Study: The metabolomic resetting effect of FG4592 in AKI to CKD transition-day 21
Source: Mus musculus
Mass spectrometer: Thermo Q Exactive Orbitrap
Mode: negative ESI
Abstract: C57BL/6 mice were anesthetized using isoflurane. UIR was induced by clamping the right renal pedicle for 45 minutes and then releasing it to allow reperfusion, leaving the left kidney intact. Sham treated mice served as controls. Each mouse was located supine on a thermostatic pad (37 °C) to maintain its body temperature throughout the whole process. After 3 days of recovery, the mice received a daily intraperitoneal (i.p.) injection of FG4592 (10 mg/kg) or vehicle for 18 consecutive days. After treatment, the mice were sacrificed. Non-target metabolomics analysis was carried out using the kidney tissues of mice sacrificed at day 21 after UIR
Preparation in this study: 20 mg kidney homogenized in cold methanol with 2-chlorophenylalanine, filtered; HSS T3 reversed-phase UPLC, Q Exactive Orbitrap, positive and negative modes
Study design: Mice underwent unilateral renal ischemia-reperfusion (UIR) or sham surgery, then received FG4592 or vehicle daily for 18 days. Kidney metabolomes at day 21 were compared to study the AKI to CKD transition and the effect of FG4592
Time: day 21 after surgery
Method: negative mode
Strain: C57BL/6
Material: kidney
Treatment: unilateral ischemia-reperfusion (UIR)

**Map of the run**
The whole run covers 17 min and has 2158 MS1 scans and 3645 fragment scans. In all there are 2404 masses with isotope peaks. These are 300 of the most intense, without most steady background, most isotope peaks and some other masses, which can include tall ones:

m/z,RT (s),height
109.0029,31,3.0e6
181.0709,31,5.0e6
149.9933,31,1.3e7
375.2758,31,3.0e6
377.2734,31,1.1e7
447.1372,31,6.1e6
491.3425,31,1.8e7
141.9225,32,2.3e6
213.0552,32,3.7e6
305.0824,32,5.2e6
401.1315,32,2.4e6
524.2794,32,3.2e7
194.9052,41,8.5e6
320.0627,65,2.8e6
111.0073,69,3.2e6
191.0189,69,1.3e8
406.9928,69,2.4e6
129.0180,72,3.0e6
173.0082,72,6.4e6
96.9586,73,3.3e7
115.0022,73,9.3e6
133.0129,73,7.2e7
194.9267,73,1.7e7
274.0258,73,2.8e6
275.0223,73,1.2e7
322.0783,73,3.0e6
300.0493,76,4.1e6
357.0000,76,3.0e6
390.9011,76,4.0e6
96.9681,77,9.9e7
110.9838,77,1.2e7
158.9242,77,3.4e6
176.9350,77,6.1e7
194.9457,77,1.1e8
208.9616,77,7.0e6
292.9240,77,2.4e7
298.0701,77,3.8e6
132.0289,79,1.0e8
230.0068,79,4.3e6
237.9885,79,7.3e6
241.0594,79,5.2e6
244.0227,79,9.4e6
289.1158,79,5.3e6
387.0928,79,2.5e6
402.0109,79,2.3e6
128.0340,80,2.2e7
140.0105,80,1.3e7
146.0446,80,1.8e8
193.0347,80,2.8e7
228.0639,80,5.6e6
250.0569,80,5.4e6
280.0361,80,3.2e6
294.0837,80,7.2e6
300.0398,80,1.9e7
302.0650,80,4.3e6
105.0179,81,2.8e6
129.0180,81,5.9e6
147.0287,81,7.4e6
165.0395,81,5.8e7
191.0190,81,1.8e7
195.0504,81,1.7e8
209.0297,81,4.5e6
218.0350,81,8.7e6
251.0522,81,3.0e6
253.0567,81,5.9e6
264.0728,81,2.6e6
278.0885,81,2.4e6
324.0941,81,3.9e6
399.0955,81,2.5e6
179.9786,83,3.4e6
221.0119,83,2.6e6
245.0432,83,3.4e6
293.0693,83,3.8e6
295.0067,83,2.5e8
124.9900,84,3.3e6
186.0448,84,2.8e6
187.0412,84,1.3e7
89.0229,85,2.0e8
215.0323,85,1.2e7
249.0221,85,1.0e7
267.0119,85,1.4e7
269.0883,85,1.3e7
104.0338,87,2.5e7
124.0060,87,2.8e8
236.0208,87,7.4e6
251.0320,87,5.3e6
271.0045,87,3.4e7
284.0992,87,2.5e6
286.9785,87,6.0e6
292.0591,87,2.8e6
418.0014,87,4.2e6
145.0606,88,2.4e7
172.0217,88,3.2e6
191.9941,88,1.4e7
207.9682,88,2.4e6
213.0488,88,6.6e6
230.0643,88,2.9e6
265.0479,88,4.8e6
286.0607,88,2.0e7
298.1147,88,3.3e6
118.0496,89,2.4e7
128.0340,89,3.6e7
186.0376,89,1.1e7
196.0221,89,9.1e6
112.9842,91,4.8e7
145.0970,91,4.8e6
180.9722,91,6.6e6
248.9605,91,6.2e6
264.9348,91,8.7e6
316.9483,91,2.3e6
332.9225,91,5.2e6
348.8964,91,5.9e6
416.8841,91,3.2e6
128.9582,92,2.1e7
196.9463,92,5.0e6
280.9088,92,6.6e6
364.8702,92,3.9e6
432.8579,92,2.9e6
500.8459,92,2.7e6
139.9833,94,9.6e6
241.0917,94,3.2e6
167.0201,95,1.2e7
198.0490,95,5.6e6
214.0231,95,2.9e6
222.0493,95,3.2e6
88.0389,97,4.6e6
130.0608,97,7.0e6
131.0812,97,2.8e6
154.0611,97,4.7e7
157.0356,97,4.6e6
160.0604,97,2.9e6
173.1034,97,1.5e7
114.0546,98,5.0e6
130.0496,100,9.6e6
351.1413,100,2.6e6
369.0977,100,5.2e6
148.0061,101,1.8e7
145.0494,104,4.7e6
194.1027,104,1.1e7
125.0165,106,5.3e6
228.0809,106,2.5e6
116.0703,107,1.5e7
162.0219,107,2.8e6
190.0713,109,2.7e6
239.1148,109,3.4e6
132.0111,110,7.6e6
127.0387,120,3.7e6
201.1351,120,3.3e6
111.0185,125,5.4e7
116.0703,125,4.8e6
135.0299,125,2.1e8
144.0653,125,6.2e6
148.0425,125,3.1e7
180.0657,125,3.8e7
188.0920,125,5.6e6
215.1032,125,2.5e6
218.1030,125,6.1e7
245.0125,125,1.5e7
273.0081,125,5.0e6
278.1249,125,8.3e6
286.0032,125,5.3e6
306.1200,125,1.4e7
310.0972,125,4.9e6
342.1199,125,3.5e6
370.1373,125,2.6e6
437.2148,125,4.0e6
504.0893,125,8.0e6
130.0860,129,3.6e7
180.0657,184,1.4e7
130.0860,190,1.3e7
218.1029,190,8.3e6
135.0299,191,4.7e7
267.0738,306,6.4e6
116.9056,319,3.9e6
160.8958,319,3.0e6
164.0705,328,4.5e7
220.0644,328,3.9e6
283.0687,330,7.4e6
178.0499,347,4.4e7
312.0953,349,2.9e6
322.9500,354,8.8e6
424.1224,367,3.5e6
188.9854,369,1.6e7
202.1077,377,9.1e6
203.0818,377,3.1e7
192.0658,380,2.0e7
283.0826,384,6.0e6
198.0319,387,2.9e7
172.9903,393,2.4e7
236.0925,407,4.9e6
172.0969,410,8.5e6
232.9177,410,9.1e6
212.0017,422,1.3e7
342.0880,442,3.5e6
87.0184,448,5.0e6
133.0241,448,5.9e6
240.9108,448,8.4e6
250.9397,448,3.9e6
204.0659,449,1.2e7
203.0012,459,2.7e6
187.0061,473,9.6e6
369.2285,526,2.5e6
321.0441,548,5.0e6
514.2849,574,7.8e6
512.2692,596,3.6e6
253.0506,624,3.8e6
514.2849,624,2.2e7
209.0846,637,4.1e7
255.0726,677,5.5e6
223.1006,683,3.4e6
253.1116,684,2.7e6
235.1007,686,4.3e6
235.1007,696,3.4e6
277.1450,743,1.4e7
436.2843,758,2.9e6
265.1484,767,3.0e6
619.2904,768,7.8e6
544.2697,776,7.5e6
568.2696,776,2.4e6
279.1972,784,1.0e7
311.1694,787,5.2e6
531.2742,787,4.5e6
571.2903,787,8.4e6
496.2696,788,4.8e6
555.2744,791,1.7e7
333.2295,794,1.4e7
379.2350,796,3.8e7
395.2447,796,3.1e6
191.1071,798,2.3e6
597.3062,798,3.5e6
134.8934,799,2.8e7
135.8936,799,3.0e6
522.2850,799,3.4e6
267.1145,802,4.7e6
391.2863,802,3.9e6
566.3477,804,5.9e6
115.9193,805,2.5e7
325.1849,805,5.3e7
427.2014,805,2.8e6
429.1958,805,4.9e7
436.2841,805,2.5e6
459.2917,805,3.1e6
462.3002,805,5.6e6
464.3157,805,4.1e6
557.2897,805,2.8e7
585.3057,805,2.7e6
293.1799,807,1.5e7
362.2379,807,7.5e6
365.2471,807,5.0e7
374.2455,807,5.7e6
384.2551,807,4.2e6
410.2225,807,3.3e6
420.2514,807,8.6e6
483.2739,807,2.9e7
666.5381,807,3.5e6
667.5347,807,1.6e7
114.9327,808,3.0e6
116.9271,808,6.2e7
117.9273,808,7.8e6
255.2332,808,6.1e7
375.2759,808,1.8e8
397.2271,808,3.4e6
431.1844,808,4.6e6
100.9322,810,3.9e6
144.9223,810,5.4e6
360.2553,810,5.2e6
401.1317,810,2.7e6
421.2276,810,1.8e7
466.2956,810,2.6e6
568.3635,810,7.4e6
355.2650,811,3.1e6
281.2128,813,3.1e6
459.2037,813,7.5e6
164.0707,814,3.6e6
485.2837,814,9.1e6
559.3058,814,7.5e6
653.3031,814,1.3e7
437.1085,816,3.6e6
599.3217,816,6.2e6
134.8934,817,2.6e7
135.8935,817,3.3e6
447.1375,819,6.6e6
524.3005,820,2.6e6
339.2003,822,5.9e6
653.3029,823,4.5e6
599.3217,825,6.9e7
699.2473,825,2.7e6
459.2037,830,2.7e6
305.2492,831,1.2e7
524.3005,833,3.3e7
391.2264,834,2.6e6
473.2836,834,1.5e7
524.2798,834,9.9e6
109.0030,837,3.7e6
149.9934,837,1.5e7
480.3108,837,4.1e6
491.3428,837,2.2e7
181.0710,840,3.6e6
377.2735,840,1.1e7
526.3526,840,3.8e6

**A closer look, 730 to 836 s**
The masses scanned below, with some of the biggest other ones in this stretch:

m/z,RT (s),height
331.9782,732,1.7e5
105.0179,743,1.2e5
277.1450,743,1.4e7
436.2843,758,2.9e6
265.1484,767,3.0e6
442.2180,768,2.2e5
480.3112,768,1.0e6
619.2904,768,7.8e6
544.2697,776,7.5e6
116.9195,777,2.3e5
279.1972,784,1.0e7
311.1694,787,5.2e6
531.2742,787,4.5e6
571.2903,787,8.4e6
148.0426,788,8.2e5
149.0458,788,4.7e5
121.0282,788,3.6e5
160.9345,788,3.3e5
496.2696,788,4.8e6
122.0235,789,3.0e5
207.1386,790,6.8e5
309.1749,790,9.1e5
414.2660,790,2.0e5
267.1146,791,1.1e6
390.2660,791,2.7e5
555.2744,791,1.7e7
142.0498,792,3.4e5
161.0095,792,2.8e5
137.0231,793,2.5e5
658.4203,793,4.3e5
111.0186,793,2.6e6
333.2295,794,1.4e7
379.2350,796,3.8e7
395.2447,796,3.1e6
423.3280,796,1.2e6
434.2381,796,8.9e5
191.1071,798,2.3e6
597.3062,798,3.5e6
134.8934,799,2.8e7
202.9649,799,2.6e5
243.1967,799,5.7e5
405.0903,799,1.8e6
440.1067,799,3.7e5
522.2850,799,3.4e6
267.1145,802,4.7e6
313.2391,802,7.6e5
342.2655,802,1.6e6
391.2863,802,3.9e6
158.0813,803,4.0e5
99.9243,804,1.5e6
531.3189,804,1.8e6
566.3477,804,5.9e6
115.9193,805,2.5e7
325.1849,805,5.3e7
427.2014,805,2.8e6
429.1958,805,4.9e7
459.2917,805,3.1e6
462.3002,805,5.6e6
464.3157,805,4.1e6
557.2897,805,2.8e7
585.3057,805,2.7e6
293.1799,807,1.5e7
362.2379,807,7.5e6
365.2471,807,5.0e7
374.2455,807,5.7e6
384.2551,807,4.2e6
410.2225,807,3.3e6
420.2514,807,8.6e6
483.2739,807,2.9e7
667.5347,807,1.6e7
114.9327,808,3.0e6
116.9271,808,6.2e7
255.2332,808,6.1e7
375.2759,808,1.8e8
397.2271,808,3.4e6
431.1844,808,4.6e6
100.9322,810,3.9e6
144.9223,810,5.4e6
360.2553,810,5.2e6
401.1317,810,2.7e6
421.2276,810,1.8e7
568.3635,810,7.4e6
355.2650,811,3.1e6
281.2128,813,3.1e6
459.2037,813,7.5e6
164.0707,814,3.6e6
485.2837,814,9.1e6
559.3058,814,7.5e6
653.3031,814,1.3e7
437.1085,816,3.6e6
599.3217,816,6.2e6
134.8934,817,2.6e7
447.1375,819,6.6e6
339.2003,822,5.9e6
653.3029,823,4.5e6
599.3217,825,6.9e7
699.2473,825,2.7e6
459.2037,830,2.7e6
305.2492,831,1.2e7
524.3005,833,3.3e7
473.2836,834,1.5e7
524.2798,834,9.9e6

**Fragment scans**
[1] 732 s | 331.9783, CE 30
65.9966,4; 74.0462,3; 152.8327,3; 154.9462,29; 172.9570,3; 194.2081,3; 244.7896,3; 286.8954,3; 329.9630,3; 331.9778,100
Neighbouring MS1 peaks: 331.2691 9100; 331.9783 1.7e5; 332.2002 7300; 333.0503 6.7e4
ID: Formula candidates: C11H12BrClN3O2-, score 0.09. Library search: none.

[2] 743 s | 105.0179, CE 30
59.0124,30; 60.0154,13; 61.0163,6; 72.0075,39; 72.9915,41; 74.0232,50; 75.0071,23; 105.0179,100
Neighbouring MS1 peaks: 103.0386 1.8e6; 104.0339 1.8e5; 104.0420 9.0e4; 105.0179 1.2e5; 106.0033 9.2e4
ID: Best ion formula, uncertain: C3H5O4-.

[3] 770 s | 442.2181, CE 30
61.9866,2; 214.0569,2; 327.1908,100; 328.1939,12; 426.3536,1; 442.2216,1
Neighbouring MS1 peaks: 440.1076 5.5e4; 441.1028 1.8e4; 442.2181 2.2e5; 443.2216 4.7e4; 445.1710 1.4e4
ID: Formula candidates: C18H37NO9P-, score 0.61; C20H32N3O8-, score 0.25. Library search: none.

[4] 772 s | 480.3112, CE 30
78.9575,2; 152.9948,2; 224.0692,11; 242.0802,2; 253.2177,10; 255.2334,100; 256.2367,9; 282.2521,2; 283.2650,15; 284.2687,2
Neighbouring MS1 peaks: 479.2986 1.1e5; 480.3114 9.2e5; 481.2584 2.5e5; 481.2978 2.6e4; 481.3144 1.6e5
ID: Ion C23H47NO7P-, likely [M-H]- of C23H48NO7P; structure open. Class: Glycerophospholipids.
Assigned peaks: 253.2177: C16H29O2-; 255.2334: C16H31O2-

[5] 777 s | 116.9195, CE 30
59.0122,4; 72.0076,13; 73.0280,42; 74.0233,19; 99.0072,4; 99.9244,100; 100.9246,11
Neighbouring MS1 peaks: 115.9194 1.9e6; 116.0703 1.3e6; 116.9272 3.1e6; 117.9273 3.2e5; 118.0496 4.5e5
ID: No confident formula. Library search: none. The spectrum may be mixed.

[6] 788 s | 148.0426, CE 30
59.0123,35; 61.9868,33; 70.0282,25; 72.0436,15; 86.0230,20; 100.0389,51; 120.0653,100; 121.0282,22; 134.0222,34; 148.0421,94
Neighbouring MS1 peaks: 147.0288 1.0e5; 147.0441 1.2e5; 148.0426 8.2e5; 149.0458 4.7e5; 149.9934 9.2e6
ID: Neutral losses: CH4S to 100.0389. Small ions: 86.0230 C3H4NO2-, 72.0436 C3H6NO-, 70.0282 C3H4NO-, 59.0123 C2H3O2-. No confident formula. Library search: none.

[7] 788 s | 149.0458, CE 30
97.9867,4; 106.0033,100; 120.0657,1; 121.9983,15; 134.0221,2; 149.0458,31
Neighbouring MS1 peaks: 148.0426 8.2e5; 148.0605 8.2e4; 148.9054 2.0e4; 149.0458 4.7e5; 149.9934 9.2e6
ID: Formula candidates: C6H5N4O-, score 0.84. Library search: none.

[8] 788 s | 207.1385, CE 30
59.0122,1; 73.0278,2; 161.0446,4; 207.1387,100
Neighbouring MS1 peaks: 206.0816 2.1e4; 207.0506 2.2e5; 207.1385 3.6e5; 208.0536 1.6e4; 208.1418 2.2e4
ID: Composition C13H19O2-; not identified further.

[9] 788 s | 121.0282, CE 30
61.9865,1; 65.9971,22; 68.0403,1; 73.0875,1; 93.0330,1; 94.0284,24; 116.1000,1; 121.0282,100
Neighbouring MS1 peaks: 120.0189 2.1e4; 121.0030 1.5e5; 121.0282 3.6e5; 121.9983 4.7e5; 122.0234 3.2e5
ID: Best ion formula, uncertain: C7H5O2-.

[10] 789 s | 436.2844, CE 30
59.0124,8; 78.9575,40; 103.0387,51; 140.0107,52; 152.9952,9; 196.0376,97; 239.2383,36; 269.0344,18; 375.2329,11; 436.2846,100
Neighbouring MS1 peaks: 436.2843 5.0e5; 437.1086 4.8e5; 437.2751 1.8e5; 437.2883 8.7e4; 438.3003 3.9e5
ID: Composition C21H43NO6P-; not identified further. Class: Glycerophospholipids. A better scan would help confirm this.
Assigned peaks: 59.0124: C2H3O2-; 78.9575: O3P-; 103.0387: C4H7O3-; 140.0107: C2H7NO4P-; 152.9952: C3H6O5P-; 239.2383: C16H31O- loss of C5H12NO5P

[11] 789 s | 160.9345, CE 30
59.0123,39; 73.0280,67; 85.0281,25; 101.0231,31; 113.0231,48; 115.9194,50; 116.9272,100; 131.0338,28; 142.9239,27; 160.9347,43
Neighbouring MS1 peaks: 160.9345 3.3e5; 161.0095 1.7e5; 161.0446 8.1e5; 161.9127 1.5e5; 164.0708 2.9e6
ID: Likely inorganic or metal-containing ion. A better scan would help confirm this. The spectrum may be mixed.

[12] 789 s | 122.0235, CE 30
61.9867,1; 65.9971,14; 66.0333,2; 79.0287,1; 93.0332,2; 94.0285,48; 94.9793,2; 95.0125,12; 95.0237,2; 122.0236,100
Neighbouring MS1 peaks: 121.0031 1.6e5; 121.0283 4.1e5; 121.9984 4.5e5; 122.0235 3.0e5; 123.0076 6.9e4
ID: Ion C6H4NO2-, likely [M-H]- of C6H5NO2; structure open. The spectrum may be mixed.
Assigned peaks: 65.9971: C3NO- loss of C3H4O; 94.0285: C5H4NO- loss of CO; 95.0125: C5H3O2- loss of HCN; 122.0236: precursor

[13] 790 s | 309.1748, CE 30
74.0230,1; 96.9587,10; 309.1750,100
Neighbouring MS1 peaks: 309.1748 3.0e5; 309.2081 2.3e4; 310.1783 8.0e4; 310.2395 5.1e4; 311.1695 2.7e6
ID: [M-H]- of C14H30O5S; probably C12-ae1s (tentative), CCCCCCCCCCCCOCCOS(=O)(=O)O or a near isomer. Class: Organic sulfuric acids and derivatives. A better scan would help confirm this.
Assigned peaks: 96.9587: HO4S-

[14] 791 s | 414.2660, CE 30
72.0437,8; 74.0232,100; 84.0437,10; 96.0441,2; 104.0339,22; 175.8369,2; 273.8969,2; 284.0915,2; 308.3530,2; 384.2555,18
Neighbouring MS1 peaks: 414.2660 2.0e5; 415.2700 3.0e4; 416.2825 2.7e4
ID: Likely the lipid FA 22:6 amide of serine (C25H37NO4, [M-H]-).
Assigned peaks: 72.0437: C3H6NO-; 74.0232: C2H4NO2-; 84.0437: C4H6NO-; 104.0339: C3H6NO3-

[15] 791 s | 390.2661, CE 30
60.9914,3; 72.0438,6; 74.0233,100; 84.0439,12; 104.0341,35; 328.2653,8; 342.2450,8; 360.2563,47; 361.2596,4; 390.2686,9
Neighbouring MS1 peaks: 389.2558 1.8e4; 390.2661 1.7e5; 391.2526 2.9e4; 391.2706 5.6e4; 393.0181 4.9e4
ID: A weak lead: FA 20:4 amide of serine, C23H37NO4, [M-H]-.
Assigned peaks: 72.0438: C3H6NO-; 74.0233: C2H4NO2-; 84.0439: C4H6NO-; 104.0341: C3H6NO3-

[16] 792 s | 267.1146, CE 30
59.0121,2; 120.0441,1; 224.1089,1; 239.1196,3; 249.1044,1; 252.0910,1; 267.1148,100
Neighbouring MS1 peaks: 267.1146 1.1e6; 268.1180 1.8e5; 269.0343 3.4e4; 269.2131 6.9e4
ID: Neutral losses: H2O to 249.1044, CO to 239.1196, HNCO to 224.1089. Formula candidates: C13H19N2O2S-, score 0.62. The first would be C13H20N2O2S as [M-H]-. Under C13H19N2O2S-: peaks explained: 249.1044 C13H17N2OS-, 239.1196 C12H19N2OS-, 224.1089 C12H18NOS-, 120.0441 C7H6NO-, 59.0121 C2H3O2-. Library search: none.

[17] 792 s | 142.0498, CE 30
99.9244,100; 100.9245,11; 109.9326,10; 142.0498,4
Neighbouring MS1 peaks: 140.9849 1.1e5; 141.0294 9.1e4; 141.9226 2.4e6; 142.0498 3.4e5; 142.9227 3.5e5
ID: Likely inorganic or metal-containing ion. The spectrum may be mixed.

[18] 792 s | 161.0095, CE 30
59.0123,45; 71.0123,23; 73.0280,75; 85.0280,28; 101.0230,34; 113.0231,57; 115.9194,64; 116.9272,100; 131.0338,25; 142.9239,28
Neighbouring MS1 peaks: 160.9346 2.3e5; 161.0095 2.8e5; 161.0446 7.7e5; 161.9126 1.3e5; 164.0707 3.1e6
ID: Small ions: 73.0280 C3H5O2-, 71.0123 C3H3O2-, 59.0123 C2H3O2-. No confident formula. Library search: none. The spectrum may be mixed.

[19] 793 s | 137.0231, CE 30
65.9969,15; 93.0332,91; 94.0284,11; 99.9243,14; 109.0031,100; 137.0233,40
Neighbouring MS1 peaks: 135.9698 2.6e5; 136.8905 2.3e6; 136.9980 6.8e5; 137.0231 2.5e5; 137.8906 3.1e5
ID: Ion C7H5O3-, likely [M-H]- of C7H6O3; structure open. The spectrum may be mixed.

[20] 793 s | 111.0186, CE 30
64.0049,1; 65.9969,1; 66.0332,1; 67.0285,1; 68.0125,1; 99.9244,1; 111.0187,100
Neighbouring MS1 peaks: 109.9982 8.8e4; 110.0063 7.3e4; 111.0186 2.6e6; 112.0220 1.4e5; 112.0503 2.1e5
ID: Ion C4H3N2O2-, likely [M-H]- of C4H4N2O2; structure open.
Assigned peaks: 65.9969: C3NO- loss of CH3NO; 67.0285: C3H3N2- loss of CO2; 68.0125: C3H2NO- loss of HNCO; 111.0187: precursor
Possible structures for C4H4N2O2 [M-H]- (probability): 4-hydroxy-1H-pyrimidin-6-one, O=c1cc(O)nc[nH]1: 0.14; Uracil, O=c1cc[nH]c(=O)[nH]1: 0.10; not listed: 0.76

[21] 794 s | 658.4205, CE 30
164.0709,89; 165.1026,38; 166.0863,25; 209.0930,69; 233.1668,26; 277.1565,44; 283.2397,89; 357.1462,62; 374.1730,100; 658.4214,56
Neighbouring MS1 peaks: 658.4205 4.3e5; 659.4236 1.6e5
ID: Formula candidates: C38H61NO6P-, score 0.50. Under C38H61NO6P-: peaks explained: 374.1730 C17H29NO6P-, 283.2397 C21H31-, 166.0863 C9H12NO2-, 164.0709 C9H10NO2-. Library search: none.

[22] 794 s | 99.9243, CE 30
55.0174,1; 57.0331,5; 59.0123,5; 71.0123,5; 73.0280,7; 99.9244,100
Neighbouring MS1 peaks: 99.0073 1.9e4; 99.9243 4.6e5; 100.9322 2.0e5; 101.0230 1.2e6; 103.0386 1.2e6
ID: No confident formula. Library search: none.

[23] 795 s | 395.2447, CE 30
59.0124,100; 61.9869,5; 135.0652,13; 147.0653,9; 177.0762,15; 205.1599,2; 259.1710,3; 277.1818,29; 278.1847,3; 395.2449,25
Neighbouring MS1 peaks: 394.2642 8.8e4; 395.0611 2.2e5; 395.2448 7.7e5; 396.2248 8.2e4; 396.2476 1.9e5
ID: [M-H]- of C22H36O6, probably CC(C)(C)c1cc(CCC(=O)OCC(CO)(CO)CO)cc(C(C)(C)C)c1O.
Assigned peaks: 59.0124: C2H3O2- acetate or sugar cross-ring ion; 135.0652: C5H11O4-; 147.0653: C6H11O4-; 177.0762: C7H13O5-
Possible structures for C22H36O6 [M-H]- (probability): CC(C)(C)c1cc(CCC(=O)OCC(CO)(CO)CO)cc(C(C)(C)C)c1O: 0.73; CCCCc1cc(CCC(=O)OCC(CO)(CO)CO)cc(CCCC)c1O: 0.03; not listed: 0.24

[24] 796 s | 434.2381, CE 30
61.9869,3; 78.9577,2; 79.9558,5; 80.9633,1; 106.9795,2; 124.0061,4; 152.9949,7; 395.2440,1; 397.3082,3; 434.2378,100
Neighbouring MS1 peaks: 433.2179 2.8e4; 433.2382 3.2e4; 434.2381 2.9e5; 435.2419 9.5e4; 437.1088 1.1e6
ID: Best ion formula, uncertain: C21H38O7P-. What was isolated is the M+1 isotope of that ion.

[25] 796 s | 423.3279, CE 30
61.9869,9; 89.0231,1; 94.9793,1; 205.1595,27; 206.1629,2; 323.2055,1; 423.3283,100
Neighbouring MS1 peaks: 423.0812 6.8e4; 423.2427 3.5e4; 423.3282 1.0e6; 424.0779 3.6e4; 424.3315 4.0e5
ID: Formula candidates: C23H43N4O3-, score 0.10. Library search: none.

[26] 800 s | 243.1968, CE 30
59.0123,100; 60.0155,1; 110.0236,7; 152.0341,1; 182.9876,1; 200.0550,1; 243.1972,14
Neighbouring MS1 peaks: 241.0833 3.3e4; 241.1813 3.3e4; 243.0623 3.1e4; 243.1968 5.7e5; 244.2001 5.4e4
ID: [M-H]- of C14H28O3; a weak lead is hydroxytetradecanoate, CCCCCCCCCCCC(O)CC(=O)O or something close to it. A better scan would help confirm this.
Assigned peaks: 59.0123: C2H3O2- loss of C12H24O

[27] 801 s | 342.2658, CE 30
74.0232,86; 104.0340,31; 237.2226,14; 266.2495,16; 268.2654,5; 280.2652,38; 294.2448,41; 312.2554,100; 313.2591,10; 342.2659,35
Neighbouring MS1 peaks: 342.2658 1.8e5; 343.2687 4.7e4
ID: Neutral losses: CH2O to 312.2554. Small ions: 104.0340 C3H6NO3-, 74.0232 C2H4NO2-. No confident formula. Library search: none.

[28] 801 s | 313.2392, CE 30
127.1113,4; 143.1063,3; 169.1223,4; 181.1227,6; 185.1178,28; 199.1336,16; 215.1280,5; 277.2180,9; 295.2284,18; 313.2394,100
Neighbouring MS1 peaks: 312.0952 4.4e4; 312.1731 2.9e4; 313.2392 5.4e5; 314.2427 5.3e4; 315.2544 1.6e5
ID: Neutral losses: H2O to 295.2284, 2 H2O to 277.2180. Formula candidates: C18H33O4-, score 0.87. The first would be C18H34O4 as [M-H]-. Under C18H33O4-: assigned product ions: 295.2284 C18H31O3-, 215.1280 C11H19O4-, 199.1336 C11H19O3-, 185.1178 C10H17O3-, 181.1227 C11H17O2-, 169.1223 C10H17O2-, 143.1063 C8H15O2-, 127.1113 C8H15O-. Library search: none.

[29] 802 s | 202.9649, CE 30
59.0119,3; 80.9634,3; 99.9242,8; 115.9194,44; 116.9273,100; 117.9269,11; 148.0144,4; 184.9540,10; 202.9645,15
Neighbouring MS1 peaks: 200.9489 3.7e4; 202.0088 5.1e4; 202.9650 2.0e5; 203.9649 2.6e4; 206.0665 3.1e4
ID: Likely inorganic or metal-containing ion.

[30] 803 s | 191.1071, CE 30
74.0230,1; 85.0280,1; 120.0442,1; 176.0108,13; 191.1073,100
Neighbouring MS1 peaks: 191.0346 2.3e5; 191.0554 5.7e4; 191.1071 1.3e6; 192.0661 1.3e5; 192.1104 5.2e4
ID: Best ion formula, uncertain: C12H15O2-.

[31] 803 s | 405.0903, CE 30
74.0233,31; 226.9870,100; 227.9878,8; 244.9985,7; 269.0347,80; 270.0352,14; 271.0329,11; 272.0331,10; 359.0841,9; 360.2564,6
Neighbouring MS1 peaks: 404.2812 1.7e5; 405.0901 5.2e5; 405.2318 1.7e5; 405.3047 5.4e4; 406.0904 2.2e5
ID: Small ions: 74.0233 C2H4NO2-. No confident formula. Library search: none.

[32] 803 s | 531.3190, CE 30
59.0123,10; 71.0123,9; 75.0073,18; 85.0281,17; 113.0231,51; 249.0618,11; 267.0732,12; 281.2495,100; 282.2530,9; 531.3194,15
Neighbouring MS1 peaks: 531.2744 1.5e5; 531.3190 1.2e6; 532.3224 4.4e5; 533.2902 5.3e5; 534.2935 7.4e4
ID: Ion C27H47O10-, likely [M-H]- of C27H48O10; structure open.

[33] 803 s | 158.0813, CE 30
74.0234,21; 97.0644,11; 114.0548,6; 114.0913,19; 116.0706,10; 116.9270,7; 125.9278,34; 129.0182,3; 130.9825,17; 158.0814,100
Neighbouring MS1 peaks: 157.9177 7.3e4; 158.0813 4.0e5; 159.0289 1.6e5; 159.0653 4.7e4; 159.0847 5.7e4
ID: Best ion formula, uncertain: C7H12NO3-.
Assigned peaks: 74.0234: C2H4NO2- loss of C5H8O; 97.0644: C6H9O- loss of CH3NO2; 114.0548: C5H8NO2- loss of C2H4O; 114.0913: C6H12NO- loss of CO2; 116.0706: C5H10NO2- loss of C2H2O; 158.0814: precursor

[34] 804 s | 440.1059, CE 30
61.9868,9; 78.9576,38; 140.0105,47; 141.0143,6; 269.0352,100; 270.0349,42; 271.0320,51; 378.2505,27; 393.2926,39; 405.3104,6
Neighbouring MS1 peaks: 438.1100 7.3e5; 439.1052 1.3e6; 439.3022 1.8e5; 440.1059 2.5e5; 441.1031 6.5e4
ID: Formula candidates: C14H23N3O11P-, score 0.24. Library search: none.

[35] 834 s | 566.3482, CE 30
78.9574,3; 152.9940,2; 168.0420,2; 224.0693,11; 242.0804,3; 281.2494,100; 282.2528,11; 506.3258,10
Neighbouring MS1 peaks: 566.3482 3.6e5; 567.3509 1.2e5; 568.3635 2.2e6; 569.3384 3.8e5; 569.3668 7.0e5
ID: Composition C27H53NO9P-; not identified further.

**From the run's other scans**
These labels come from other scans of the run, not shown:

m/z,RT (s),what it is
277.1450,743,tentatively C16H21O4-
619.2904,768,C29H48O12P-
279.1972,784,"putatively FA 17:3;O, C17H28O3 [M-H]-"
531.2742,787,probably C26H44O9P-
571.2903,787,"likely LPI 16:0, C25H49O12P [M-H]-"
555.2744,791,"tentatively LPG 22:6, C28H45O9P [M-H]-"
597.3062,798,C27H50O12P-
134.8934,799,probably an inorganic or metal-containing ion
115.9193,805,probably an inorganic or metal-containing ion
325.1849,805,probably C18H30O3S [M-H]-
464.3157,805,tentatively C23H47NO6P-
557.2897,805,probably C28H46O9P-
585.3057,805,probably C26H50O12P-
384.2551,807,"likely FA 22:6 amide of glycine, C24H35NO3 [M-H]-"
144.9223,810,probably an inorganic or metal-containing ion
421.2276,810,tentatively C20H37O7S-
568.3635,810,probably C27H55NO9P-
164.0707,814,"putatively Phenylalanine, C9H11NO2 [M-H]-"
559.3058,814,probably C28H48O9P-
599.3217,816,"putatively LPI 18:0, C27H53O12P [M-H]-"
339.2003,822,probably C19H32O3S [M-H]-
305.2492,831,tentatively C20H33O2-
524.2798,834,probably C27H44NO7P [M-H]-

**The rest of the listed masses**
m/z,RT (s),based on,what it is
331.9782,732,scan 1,unlabelled
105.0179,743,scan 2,tentatively C3H5O4-
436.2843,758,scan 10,probably C21H43NO6P-
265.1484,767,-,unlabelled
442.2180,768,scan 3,unlabelled
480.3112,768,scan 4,probably C23H48NO7P [M-H]-
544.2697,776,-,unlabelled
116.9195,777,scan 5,unlabelled
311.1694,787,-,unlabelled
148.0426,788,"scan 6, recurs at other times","unlabelled (perhaps background, or a peak's tail)"
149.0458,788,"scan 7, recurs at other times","unlabelled (perhaps background, or a peak's tail)"
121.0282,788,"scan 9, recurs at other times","tentatively C7H5O2- (perhaps background, or a peak's tail)"
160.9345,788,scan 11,probably an inorganic or metal-containing ion
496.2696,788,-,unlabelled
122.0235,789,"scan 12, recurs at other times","probably C6H5NO2 [M-H]- (the spectrum may be mixed) (perhaps background, or a peak's tail)"
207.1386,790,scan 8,probably C13H19O2-
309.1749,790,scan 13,"likely C12-ae1s (tentative) or an isomer, C14H30O5S [M-H]-, usually a lab contaminant"
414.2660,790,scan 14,"likely FA 22:6 amide of serine, C25H37NO4 [M-H]-"
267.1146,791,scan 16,unlabelled
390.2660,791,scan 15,"tentatively FA 20:4 amide of serine, C23H37NO4 [M-H]-"
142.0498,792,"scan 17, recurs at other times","probably an inorganic or metal-containing ion (perhaps background, or a peak's tail)"
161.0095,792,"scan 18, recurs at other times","unlabelled (perhaps background, or a peak's tail)"
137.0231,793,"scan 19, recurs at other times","probably C7H6O3 [M-H]- (the spectrum may be mixed) (perhaps background, or a peak's tail)"
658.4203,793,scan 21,unlabelled
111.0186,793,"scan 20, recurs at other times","probably C4H4N2O2 [M-H]- (perhaps background, or a peak's tail)"
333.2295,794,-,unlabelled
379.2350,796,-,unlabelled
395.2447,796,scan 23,"likely CC(C)(C)c1cc(CCC(=O)OCC(CO)(CO)CO)cc(C(C)(C)C)c1O, C22H36O6 [M-H]-, usually a lab contaminant"
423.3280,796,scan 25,unlabelled
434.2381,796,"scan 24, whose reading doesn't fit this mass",unlabelled
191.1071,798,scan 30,tentatively C12H15O2-
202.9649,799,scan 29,probably an inorganic or metal-containing ion
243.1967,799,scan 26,"tentatively hydroxytetradecanoate or an isomer, C14H28O3 [M-H]-"
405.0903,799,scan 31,unlabelled
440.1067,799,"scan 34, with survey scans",probably an isotope peak of 439.1051
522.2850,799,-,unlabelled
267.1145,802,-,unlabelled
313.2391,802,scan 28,unlabelled
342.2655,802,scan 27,unlabelled
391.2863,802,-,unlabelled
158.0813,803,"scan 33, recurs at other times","tentatively C7H12NO3- (perhaps background, or a peak's tail)"
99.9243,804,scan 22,unlabelled
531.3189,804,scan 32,probably C27H48O10 [M-H]-
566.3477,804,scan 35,probably C27H53NO9P-
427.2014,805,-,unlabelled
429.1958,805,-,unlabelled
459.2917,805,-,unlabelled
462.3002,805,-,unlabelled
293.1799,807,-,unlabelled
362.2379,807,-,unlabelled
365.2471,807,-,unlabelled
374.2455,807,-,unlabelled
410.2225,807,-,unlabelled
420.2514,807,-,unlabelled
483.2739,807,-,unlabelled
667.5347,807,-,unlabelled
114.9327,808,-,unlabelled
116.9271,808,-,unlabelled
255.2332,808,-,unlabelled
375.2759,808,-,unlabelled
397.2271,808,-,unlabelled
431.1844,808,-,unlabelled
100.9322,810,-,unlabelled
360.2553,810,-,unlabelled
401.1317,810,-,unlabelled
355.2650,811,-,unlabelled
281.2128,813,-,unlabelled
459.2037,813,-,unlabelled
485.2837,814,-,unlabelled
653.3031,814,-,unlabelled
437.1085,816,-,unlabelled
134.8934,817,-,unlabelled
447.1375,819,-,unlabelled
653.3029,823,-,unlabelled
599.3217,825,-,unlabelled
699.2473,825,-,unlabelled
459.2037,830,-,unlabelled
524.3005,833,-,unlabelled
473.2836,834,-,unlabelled